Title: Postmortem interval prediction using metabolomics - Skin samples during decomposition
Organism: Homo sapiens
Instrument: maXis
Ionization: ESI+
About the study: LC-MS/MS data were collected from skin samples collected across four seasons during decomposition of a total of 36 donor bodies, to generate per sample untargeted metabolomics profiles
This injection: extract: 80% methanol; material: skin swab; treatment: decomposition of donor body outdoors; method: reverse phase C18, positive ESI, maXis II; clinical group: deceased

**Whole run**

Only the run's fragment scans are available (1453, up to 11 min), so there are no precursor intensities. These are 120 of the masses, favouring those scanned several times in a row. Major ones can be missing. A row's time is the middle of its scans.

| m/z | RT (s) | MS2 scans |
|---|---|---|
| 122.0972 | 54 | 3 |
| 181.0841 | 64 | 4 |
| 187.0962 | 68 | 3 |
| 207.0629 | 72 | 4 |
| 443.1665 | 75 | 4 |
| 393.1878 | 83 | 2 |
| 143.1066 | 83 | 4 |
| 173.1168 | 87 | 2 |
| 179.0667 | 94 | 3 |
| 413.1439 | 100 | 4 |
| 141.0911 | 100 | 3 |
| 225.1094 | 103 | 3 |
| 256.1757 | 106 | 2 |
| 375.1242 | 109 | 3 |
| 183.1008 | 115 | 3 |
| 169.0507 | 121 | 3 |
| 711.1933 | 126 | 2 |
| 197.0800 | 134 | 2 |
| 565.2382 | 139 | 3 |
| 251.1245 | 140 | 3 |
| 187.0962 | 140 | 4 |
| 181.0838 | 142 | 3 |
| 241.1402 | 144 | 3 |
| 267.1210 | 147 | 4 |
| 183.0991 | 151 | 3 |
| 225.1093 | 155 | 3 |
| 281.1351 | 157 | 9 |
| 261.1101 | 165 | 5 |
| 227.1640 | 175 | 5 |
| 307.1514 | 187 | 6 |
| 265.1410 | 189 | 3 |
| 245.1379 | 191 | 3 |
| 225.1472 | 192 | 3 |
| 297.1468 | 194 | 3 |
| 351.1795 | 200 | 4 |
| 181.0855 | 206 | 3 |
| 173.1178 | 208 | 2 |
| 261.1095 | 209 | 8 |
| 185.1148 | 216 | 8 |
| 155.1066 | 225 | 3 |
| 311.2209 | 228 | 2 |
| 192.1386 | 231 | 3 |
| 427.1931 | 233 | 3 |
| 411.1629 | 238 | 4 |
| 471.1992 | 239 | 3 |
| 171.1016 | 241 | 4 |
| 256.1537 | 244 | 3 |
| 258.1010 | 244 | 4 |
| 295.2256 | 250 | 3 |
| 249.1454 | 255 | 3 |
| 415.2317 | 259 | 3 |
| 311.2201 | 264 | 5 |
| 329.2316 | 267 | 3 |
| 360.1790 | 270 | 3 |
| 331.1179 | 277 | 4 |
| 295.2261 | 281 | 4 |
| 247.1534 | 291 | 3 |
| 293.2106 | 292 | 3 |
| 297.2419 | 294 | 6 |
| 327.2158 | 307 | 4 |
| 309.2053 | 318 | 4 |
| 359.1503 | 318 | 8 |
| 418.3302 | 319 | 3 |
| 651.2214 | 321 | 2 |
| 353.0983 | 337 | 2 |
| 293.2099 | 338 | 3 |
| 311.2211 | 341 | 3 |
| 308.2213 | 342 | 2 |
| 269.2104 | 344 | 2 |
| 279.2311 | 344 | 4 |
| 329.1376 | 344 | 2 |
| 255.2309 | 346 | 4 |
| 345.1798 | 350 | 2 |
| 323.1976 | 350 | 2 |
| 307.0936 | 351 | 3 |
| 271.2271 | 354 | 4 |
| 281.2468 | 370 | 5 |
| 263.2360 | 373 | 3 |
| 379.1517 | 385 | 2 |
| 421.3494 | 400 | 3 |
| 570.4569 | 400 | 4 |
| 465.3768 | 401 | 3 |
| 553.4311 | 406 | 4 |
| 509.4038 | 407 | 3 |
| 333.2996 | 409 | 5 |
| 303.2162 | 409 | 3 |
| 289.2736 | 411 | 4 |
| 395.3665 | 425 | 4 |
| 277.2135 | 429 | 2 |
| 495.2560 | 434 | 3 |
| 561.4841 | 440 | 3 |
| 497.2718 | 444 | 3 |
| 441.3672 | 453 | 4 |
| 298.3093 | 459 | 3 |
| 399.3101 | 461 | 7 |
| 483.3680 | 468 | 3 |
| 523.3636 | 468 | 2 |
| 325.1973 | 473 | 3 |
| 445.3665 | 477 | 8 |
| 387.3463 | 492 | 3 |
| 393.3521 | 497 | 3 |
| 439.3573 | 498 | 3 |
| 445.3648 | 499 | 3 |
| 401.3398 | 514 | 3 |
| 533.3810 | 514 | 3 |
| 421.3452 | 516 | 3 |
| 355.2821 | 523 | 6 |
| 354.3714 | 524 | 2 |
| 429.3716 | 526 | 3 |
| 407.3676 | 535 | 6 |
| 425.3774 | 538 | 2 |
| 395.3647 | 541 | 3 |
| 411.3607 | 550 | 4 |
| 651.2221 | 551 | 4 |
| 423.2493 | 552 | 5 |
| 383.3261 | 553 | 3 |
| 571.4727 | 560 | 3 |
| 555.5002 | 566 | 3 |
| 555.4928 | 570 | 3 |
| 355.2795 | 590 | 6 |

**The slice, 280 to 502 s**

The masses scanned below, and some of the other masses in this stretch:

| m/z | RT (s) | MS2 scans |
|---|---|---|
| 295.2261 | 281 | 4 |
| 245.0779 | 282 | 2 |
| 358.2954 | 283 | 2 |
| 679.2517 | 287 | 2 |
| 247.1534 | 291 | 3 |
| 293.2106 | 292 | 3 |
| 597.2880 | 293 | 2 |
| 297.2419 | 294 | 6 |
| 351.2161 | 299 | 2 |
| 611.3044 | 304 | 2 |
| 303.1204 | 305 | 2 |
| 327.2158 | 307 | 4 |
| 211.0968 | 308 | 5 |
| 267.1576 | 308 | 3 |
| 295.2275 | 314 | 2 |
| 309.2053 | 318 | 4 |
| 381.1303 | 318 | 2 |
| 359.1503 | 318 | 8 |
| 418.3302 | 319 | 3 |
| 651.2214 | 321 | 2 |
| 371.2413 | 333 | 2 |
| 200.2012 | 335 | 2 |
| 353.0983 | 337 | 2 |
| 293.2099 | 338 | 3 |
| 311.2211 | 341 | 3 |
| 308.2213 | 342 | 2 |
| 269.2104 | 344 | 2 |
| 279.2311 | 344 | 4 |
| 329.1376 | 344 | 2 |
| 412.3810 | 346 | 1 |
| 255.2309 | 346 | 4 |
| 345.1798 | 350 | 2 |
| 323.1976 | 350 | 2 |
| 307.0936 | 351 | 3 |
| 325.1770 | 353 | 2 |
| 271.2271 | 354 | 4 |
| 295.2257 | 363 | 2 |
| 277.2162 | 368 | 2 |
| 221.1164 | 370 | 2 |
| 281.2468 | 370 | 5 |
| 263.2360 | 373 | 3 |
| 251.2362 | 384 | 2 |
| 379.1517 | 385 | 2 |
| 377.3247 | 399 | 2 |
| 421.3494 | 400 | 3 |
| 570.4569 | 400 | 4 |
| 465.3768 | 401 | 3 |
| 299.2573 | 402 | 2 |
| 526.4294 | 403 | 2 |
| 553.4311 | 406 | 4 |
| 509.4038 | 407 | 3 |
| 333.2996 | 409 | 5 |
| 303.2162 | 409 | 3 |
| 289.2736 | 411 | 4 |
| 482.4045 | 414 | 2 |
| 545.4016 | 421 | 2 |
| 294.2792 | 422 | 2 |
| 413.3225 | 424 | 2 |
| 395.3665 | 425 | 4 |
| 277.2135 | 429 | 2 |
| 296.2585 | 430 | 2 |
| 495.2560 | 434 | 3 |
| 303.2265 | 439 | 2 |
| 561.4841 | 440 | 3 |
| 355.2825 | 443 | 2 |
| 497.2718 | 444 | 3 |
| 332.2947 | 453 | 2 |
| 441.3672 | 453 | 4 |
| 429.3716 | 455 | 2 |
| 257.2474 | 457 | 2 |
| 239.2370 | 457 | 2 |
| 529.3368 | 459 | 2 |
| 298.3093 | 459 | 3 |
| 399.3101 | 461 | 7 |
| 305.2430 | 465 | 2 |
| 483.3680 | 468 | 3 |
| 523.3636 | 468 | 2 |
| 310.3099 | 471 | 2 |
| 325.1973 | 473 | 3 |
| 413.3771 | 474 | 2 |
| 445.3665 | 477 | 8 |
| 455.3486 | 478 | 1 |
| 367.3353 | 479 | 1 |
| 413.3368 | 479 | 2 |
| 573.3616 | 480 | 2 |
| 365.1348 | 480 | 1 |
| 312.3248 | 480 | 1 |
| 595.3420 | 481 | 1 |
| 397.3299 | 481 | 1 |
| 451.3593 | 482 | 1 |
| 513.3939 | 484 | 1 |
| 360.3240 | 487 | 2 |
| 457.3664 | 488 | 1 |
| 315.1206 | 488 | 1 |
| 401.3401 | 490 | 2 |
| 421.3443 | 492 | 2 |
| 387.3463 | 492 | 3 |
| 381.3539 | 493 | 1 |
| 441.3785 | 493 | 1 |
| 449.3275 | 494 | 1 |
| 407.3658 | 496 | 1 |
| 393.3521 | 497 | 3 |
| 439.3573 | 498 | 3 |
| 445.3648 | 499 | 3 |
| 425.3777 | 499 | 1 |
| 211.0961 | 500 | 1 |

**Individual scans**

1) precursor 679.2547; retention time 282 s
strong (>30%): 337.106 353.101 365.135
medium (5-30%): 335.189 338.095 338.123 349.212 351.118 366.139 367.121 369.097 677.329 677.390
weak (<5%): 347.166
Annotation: Ranked ion formulas (unconfirmed): C33H43O15+, score 0.30.

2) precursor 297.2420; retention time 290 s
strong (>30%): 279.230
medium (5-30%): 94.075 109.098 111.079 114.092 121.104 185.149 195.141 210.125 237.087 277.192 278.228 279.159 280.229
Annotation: Ion formula probably C18H33O3+.
Annotated peaks:
- 279.230 C18H31O2+ (H2O lost)
- 111.079 C7H11O+

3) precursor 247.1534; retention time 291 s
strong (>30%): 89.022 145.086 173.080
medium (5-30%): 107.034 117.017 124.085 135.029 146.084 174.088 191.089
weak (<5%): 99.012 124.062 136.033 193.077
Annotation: [M+H]+ of C12H22O5, probably dibutyl (s)-malate, CCCCOC(=O)CC(O)C(=O)OCCCC.
Annotated peaks:
- 191.089 C8H15O5+ (C4H8 lost)
- 173.080 C8H13O4+ (C4H10O lost)
- 145.086 C7H13O3+
- 135.029 C4H7O5+
- 117.017 C4H5O4+
- 107.034 C3H7O4+
- 89.022 C3H5O3+
Possible structures for C12H22O5 [M+H]+ (probability):
- dibutyl (s)-malate, CCCCOC(=O)CC(O)C(=O)OCCCC, p=72%
- none of these, p=28%

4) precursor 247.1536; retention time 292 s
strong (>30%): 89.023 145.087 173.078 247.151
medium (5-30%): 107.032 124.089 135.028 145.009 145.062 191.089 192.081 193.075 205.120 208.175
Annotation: Ion C12H23O5+, likely [M+H]+ of C12H22O5; structure open. A better scan would help confirm this.
Annotated peaks:
- 145.087 C7H13O3+
- 135.028 C4H7O5+
- 89.023 C3H5O3+
Possible structures for C12H22O5 [M+H]+ (probability):
- dibutyl (s)-malate, CCCCOC(=O)CC(O)C(=O)OCCCC, p=17%
- butyl 2-(2-butoxy-2-oxoethoxy)acetate, CCCCOC(=O)COCC(=O)OCCCC, p=5%
- none of these, p=78%

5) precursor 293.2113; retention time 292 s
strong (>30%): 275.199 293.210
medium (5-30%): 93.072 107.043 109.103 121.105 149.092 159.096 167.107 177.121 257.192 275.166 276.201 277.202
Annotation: Ion formula probably C18H29O3+.
Annotated peaks:
- 293.210 precursor
- 275.199 C18H27O2+ (H2O lost)
- 257.192 C18H25O+ (2 H2O lost)
- 167.107 C10H15O2+
- 93.072 C7H9+

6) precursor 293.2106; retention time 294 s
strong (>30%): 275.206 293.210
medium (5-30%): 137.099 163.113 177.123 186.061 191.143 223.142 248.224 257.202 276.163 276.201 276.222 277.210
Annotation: Ion formula probably C18H29O3+. Much of the strong signal is not assigned to this ion.

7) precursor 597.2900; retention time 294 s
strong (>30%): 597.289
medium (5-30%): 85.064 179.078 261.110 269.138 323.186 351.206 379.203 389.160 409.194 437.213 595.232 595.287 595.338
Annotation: Ion formula probably C28H46NaO12+. This ion alone may not settle the call.

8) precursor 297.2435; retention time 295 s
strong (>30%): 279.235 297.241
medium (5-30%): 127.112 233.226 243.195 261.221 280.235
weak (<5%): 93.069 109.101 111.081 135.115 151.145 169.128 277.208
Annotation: Ion C18H33O3+, likely [M+H]+ of C18H32O3; structure open.
Annotated peaks:
- 297.241 precursor
- 279.235 C18H31O2+ (H2O lost)
- 261.221 C18H29O+ (2 H2O lost)
- 243.195 C14H27O3+ (C4H6 lost)
- 233.226 C17H29+ (CH2O2 + H2O lost)
- 127.112 C8H15O+
- 109.101 C8H13+

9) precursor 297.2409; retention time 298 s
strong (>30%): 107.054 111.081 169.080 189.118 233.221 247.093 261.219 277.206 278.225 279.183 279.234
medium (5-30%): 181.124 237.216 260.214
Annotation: Ion formula probably C18H33O3+. Much of the strong signal is not assigned to this ion.

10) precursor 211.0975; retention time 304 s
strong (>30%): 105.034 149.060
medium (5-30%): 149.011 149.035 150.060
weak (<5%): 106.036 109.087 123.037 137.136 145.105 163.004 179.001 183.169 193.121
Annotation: [M+H]+ of C11H14O4, probably 2-(2-Hydroxyethoxy)ethyl benzoate, O=C(OCCOCCO)c1ccccc1. Likely class: Benzene and substituted derivatives. A better scan would help confirm this.
Annotated peaks:
- 149.060 C9H9O2+ (C2H6O2 lost)
- 105.034 C7H5O+ benzoyl
Possible structures for C11H14O4 [M+H]+ (probability):
- 2-(2-Hydroxyethoxy)ethyl benzoate, O=C(OCCOCCO)c1ccccc1, p=75%
- none of these, p=25%

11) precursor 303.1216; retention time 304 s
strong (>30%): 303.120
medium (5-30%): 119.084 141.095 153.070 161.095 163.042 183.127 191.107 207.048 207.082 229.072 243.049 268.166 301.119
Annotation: Ion formula probably C17H19O5+. This ion alone may not settle the call.

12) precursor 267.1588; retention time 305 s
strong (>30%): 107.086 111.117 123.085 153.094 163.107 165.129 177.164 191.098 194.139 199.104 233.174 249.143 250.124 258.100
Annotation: Losses from the precursor: H2S to 233.174. Small ions: 111.117 C8H15+.

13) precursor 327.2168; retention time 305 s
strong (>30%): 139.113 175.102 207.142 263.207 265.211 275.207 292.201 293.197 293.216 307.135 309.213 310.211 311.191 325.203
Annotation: Ion formula C18H31O5+; adduct and structure open. A better scan would help confirm this. Much of the strong signal is not assigned to this ion.

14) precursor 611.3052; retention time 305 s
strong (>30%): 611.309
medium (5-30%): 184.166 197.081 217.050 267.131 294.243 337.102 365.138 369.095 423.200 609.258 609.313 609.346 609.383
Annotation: Ion formula C29H48NaO12+; adduct and structure open. This ion alone may not settle the call.

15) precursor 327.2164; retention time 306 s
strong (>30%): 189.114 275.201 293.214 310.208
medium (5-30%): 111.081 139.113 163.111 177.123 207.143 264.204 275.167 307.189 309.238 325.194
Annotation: Ion formula C18H31O5+; adduct and structure open. A better scan would help confirm this. Much of the strong signal is not assigned to this ion.

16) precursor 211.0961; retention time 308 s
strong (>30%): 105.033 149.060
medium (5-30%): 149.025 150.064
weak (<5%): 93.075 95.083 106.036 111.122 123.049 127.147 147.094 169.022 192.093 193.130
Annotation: [M+H]+ of C11H14O4, probably 2-(2-Hydroxyethoxy)ethyl benzoate, O=C(OCCOCCO)c1ccccc1. A better scan would help confirm this.
Annotated peaks:
- 149.060 C9H9O2+ (C2H6O2 lost)
- 149.025 C8H5O3+
- 105.033 C7H5O+ benzoyl
Possible structures for C11H14O4 [M+H]+ (probability):
- 2-(2-Hydroxyethoxy)ethyl benzoate, O=C(OCCOCCO)c1ccccc1, p=76%
- none of these, p=24%

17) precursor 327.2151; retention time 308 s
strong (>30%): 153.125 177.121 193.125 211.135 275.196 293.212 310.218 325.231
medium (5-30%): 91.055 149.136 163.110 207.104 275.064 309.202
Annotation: Ion formula probably C18H31O5+. A better scan would help confirm this. Much of the strong signal is not assigned to this ion.

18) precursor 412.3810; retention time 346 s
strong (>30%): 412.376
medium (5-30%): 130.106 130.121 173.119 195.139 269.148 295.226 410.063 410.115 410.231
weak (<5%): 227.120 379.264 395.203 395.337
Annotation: Ion formula probably C25H50NO3+. A better scan would help confirm this.

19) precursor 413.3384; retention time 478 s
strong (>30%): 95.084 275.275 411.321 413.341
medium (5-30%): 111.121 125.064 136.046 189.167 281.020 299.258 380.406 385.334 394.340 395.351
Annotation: Ion formula probably C28H45O2+. A better scan would help confirm this. Much of the strong signal is not assigned to this ion.

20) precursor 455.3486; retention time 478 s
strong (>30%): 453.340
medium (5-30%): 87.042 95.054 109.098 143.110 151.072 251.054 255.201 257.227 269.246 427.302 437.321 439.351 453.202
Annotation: Ion formula probably C30H47O3+. A better scan would help confirm this. Much of the strong signal is not assigned to this ion.

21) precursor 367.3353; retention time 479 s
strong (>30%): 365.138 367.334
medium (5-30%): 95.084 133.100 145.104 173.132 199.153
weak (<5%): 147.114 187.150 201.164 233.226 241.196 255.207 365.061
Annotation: Ion formula probably C27H43+.

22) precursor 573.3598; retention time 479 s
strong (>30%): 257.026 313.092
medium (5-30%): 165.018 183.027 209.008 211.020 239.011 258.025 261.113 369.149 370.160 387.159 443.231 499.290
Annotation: Ion formula probably C30H53O10+. A better scan would help confirm this. Much of the strong signal is not assigned to this ion.

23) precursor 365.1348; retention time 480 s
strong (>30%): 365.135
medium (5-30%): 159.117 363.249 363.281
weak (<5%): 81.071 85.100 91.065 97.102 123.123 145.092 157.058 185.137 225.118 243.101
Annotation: Ion formula C20H22NaO5+; adduct and structure open. This ion alone may not settle the call.

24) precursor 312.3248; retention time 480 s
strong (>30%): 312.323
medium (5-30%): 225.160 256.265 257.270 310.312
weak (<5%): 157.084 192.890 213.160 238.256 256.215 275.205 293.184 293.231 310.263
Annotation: Ion formula probably C20H42NO+.

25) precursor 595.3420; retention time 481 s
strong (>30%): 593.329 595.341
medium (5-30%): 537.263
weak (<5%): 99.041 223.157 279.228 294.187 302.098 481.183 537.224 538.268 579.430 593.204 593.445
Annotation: Ion formula probably C30H52NaO10+. This ion alone may not settle the call.

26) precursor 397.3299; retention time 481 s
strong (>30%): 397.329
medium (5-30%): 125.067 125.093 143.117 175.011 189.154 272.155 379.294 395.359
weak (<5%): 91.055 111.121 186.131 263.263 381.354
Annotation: Ion formula probably C24H45O4+. A better scan would help confirm this.

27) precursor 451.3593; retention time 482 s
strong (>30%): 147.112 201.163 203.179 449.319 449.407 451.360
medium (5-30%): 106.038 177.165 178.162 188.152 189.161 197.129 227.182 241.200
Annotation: Ion formula C31H47O2+; adduct and structure open. A better scan would help confirm this. Much of the strong signal is not assigned to this ion.

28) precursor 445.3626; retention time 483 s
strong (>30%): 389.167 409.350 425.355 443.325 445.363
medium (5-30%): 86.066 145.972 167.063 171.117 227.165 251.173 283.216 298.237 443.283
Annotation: Ion formula probably C29H49O3+. A better scan would help confirm this. Much of the strong signal is not assigned to this ion.

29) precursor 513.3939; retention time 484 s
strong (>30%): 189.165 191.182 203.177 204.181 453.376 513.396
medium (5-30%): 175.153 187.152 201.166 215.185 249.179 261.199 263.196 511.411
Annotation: Ion formula C33H53O4+; adduct and structure open. Much of the strong signal is not assigned to this ion.

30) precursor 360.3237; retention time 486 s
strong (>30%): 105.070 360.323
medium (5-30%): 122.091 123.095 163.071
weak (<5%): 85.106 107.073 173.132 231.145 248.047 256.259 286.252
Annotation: Ion C24H42NO+, likely [M+H]+ of C24H41NO; structure open.
Annotated peaks:
- 360.323 precursor
- 286.252 C20H32N+ (C4H10O lost)
- 173.132 C13H17+
- 105.070 C8H9+

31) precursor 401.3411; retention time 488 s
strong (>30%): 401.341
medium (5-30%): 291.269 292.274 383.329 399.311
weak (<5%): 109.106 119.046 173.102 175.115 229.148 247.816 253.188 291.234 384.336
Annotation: Ion formula probably C27H45O2+.

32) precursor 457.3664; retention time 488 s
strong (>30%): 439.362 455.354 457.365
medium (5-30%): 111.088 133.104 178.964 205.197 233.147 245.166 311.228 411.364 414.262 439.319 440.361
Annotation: Ion formula C30H49O3+; adduct and structure open.

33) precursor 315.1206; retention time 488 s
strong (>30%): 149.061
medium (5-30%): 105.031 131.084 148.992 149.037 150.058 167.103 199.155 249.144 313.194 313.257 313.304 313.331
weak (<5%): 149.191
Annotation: [M+H]+ of C18H18O5; best candidate, uncertain: Diethylene glycol dibenzoate, O=C(OCCOCCOC(=O)c1ccccc1)c1ccccc1.

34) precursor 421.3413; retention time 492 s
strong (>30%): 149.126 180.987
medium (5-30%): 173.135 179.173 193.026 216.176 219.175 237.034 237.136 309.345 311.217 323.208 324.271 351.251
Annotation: Ion formula probably C28H46NaO+. This ion alone may not settle the call. Much of the strong signal is not assigned to this ion.

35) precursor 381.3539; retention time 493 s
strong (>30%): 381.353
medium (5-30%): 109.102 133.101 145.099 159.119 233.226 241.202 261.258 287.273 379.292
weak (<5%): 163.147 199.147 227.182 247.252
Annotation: Ion formula probably C28H45+. A better scan would help confirm this.

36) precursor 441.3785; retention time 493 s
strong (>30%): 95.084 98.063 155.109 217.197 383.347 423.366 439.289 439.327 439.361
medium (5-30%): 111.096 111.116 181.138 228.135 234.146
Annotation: Small ions: 111.116 C8H15+.

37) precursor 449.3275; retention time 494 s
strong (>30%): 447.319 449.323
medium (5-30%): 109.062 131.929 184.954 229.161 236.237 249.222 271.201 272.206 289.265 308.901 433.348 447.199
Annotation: Ion formula probably C25H46NaO5+. This ion alone may not settle the call.

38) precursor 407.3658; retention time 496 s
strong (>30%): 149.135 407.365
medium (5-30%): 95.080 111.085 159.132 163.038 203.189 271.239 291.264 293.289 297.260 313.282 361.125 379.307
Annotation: Ion formula probably C30H47+. This ion alone may not settle the call. Much of the strong signal is not assigned to this ion.

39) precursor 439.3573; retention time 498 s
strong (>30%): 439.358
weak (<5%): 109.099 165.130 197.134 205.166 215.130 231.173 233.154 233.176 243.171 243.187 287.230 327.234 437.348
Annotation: Ion formula probably C30H47O2+.

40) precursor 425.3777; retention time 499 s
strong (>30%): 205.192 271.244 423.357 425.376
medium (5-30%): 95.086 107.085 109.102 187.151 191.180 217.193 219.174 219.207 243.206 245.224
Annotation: Ion formula C30H49O+; adduct and structure open.

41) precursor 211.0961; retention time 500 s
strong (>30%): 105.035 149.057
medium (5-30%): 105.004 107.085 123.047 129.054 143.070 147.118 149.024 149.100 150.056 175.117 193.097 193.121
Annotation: Ion formula C11H15O4+; adduct and structure open. A better scan would help confirm this. Much of the strong signal is not assigned to this ion.

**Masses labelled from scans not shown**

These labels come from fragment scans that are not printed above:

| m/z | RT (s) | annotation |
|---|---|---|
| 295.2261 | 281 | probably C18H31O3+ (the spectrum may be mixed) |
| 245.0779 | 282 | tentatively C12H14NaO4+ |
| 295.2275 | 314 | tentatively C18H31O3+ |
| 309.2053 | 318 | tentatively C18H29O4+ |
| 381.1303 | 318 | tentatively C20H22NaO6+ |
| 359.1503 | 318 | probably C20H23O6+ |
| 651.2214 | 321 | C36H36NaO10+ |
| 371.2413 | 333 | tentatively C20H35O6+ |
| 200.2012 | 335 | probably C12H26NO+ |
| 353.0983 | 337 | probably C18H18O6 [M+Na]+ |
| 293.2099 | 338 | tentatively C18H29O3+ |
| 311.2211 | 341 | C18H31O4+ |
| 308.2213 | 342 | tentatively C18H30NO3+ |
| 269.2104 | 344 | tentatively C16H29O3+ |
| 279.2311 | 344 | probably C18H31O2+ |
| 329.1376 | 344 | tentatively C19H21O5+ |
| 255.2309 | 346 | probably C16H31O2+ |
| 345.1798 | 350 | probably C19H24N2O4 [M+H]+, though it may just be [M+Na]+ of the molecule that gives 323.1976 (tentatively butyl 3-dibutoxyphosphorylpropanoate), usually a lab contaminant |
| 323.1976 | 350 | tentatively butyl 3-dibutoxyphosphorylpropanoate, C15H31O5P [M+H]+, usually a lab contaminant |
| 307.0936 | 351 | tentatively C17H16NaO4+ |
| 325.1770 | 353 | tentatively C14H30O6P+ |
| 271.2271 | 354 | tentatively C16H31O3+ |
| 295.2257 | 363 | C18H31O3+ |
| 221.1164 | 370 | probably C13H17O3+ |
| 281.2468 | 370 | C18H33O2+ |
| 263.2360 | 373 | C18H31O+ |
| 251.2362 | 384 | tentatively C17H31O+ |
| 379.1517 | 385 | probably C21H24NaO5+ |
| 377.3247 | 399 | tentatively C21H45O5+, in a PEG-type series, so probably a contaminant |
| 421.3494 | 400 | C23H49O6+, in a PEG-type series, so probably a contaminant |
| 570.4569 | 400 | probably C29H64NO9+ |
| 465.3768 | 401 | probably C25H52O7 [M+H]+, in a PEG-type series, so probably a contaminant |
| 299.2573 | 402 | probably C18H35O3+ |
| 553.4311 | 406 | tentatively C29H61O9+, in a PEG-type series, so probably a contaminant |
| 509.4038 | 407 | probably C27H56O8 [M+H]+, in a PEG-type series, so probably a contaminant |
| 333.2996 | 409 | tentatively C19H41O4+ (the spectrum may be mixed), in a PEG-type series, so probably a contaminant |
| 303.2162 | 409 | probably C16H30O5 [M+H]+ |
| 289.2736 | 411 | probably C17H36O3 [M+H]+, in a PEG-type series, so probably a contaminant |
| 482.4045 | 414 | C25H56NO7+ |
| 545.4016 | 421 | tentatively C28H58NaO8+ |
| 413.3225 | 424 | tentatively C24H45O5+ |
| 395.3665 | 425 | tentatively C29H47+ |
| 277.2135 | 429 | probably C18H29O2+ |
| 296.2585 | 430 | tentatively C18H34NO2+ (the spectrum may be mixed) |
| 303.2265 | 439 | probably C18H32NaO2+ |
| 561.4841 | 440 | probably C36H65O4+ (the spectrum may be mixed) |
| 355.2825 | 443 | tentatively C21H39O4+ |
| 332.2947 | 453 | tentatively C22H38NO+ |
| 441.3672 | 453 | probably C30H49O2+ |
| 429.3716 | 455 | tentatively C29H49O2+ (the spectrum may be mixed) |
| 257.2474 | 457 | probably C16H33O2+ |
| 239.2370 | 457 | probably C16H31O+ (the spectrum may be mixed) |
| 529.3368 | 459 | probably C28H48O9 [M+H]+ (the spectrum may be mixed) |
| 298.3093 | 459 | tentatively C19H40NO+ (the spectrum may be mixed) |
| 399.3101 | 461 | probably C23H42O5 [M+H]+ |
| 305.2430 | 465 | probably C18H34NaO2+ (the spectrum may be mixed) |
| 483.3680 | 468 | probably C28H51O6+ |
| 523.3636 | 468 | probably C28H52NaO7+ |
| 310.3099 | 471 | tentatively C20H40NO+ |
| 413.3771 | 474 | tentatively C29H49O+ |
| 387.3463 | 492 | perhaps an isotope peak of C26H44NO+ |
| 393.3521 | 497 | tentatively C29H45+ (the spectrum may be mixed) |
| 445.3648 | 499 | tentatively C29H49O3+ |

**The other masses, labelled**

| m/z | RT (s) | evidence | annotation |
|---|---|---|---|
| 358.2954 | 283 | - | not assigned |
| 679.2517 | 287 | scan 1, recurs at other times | not assigned (perhaps background, or a peak's tail) |
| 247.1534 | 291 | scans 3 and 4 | likely dibutyl (s)-malate, C12H22O5 [M+H]+, usually a lab contaminant |
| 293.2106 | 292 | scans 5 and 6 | tentatively C18H29O3+ |
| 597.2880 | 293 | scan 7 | tentatively C28H46NaO12+ |
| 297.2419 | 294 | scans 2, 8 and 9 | probably C18H32O3 [M+H]+ |
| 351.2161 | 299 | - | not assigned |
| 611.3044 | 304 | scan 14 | probably C29H48NaO12+ |
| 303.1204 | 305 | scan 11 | tentatively C17H19O5+ |
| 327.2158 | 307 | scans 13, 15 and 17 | probably C18H31O5+ (the spectrum may be mixed) |
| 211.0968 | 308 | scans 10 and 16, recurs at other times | likely 2-(2-Hydroxyethoxy)ethyl benzoate, C11H14O4 [M+H]+, usually a lab contaminant (perhaps background, or a peak's tail) |
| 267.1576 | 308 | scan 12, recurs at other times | not assigned (perhaps background, or a peak's tail) |
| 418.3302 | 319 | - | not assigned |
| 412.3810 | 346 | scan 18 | tentatively C25H50NO3+ |
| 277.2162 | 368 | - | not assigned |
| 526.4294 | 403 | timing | probably [M+NH4]+ of the molecule that gives 509.4038 (C27H56O8), in a PEG-type series, so probably a contaminant |
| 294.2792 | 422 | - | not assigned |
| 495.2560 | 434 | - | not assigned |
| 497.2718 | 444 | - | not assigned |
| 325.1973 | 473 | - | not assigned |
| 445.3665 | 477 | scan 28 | tentatively C29H49O3+ (the spectrum may be mixed) |
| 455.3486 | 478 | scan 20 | tentatively C30H47O3+ (the spectrum may be mixed) |
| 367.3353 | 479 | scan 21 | tentatively C27H43+ |
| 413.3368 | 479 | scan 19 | tentatively C28H45O2+ (the spectrum may be mixed) |
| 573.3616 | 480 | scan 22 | tentatively C30H53O10+ (the spectrum may be mixed) |
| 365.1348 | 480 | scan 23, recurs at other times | probably C20H22NaO5+ (perhaps background, or a peak's tail) |
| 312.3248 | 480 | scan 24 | tentatively C20H42NO+ |
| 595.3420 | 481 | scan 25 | tentatively C30H52NaO10+ |
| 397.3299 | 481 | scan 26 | tentatively C24H45O4+ |
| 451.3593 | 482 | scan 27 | probably C31H47O2+ (the spectrum may be mixed) |
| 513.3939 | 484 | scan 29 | probably C33H53O4+ (the spectrum may be mixed) |
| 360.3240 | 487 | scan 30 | probably C24H41NO [M+H]+ |
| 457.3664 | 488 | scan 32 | probably C30H49O3+ |
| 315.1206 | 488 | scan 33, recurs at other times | tentatively Diethylene glycol dibenzoate, C18H18O5 [M+H]+, usually a lab contaminant (perhaps background, or a peak's tail) |
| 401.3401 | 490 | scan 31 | tentatively C27H45O2+ |
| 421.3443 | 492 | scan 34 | tentatively C28H46NaO+ (the spectrum may be mixed) |
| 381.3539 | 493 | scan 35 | tentatively C28H45+ |
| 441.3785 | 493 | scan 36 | not assigned |
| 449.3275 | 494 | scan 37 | tentatively C25H46NaO5+ |
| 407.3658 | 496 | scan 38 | tentatively C30H47+ (the spectrum may be mixed) |
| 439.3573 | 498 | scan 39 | tentatively C30H47O2+ |
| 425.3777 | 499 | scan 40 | probably C30H49O+ |
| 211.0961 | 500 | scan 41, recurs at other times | probably C11H15O4+ (the spectrum may be mixed) (perhaps background, or a peak's tail) |

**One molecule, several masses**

- At 407 s, 2 masses probably come from one molecule, C27H56O8, in a PEG-type series, so probably a contaminant: 509.4038 [M+H]+ and 526.4294 [M+NH4]+.